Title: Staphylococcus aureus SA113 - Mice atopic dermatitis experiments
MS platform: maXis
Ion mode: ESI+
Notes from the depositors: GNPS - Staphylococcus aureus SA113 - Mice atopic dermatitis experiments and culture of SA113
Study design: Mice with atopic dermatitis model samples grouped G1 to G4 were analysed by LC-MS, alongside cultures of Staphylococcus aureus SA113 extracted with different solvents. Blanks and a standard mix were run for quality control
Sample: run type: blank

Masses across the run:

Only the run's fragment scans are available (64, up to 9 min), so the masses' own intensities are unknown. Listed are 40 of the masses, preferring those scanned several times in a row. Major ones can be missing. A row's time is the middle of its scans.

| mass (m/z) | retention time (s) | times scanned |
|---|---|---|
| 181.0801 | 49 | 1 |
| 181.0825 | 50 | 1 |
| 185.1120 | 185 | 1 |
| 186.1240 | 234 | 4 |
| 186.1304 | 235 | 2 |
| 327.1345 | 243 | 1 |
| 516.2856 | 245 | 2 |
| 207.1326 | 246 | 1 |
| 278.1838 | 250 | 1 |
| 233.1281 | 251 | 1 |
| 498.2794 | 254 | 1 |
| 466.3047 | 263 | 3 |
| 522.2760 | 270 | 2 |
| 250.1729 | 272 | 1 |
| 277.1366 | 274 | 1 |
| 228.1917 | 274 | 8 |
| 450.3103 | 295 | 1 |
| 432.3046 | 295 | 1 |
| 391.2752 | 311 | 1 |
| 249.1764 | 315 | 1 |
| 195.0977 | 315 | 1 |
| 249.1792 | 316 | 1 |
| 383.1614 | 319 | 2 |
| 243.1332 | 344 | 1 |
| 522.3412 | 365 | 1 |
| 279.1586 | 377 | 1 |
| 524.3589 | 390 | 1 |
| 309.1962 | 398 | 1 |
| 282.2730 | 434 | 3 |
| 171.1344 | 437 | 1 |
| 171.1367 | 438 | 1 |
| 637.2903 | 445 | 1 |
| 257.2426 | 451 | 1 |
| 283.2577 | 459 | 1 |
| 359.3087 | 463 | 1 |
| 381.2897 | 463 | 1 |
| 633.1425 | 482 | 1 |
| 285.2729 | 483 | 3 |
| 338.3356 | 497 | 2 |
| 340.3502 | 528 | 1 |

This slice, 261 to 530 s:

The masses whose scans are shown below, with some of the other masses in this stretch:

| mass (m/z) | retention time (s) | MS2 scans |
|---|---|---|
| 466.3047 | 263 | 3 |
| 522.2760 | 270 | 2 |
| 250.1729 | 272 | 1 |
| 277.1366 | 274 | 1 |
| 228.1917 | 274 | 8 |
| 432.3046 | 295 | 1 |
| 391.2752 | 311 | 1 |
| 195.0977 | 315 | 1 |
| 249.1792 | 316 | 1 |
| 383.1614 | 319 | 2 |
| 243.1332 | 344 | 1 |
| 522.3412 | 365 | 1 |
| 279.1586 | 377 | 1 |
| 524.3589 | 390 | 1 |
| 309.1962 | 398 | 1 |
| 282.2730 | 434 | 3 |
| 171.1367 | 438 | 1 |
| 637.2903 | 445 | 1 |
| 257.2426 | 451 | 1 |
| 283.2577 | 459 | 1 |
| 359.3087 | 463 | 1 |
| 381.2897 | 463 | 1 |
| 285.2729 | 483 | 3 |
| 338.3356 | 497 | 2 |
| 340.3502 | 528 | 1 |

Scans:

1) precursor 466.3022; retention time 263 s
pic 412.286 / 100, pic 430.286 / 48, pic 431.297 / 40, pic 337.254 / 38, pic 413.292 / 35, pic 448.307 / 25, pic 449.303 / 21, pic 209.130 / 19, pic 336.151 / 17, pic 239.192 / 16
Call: Precursor loses 2 H2O to 430.286. Tentative formulas, best first: C28H40N3O3+, score 0.09.

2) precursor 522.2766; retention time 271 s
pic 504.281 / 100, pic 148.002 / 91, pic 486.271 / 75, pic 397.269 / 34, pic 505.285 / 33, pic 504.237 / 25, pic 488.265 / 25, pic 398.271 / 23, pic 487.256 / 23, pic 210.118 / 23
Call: Ion formula probably C26H45NNaO6S+. This scan alone may not settle the call. (p = 0.73).
Peaks:
210.118 = C8H20NO3S+
397.269 = C24H38NaO3+
504.281 = C26H43NNaO5S+ (loss of H2O)
Possible structures for C26H45NO6S [M+Na]+ (probability):
18% Taurodeoxycholic acid, CC(CCC(=O)NCCS(=O)(=O)O)C1CCC2C3CCC4CC(O)CCC4(C)C3CC(O)C12C
82% something else

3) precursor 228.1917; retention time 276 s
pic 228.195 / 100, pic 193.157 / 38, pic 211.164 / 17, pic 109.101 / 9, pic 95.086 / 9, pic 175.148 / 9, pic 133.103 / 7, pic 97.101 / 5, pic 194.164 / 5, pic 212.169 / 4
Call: Composition C13H26NO2+; not identified further. (p = 0.92). Likely class: Fatty Acyls. This scan alone may not settle the call.
Peaks:
95.086 = C7H11+
97.101 = C7H13+
109.101 = C8H13+
133.103 = C10H13+
175.148 = C13H19+ (loss of 2 H2O + NH3)
193.157 = C13H21O+ (loss of H2O + NH3)
228.195 = C13H26NO2+ (precursor)

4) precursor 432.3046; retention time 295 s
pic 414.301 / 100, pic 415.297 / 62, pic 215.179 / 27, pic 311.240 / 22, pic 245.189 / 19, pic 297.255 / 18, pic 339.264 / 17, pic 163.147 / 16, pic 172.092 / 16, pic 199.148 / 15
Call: Ion formula probably C26H42NO4+.

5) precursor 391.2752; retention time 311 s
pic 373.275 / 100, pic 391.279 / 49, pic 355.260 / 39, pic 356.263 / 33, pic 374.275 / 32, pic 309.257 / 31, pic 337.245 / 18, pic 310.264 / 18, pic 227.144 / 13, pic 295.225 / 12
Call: Precursor loses 2 H2O to 355.260, 3 H2O to 337.245.

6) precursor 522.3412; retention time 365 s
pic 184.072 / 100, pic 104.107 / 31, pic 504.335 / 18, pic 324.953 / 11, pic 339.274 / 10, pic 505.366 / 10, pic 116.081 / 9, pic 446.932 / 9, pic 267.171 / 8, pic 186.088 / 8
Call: Precursor loses H2O to 504.335. Small ions: 104.107 C5H14NO+. Often a marker: 104.107 (choline); isomers are possible.

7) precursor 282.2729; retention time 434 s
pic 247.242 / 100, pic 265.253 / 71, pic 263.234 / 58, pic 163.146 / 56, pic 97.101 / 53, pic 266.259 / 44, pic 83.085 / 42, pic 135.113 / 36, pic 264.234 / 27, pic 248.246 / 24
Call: No confident match or formula.

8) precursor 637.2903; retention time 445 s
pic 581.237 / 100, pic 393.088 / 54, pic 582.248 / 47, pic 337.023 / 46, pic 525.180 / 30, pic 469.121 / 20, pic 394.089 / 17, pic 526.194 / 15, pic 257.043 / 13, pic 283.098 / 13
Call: Precursor loses C4H8 to 581.237.

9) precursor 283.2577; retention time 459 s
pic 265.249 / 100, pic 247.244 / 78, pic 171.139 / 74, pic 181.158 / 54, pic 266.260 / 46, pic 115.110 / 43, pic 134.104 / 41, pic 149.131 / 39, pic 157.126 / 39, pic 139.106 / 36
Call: Precursor loses H2O to 265.249.

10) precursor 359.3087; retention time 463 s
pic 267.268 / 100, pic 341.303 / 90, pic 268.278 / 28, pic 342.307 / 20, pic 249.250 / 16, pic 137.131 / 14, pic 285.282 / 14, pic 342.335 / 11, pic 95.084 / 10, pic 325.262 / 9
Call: Precursor loses H2O to 341.303.

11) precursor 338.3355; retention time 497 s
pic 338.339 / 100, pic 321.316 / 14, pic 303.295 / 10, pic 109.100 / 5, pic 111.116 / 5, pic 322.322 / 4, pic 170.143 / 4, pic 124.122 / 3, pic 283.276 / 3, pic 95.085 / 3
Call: Small ions: 111.116 C8H15+.

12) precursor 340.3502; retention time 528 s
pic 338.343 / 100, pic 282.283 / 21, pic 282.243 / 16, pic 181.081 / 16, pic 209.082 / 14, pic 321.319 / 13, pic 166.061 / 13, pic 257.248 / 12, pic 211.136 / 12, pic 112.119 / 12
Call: Unassigned.

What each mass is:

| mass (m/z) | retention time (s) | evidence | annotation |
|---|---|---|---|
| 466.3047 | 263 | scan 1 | unassigned |
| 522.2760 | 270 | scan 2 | tentatively C26H45NNaO6S+ |
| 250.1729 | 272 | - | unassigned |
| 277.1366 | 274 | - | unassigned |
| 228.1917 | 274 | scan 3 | probably C13H26NO2+ |
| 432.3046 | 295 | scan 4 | tentatively C26H42NO4+ |
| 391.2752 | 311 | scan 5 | unassigned |
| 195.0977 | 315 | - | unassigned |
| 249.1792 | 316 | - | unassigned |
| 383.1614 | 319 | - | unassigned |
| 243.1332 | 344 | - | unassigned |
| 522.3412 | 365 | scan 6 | unassigned |
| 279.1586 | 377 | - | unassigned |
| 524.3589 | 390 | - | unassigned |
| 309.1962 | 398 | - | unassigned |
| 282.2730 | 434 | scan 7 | unassigned |
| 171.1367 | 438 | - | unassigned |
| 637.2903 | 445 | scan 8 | unassigned |
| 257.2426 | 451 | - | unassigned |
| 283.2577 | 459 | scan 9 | unassigned |
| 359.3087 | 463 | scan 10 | unassigned |
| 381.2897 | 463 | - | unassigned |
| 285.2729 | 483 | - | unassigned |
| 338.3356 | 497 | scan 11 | unassigned |
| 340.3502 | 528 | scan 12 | unassigned |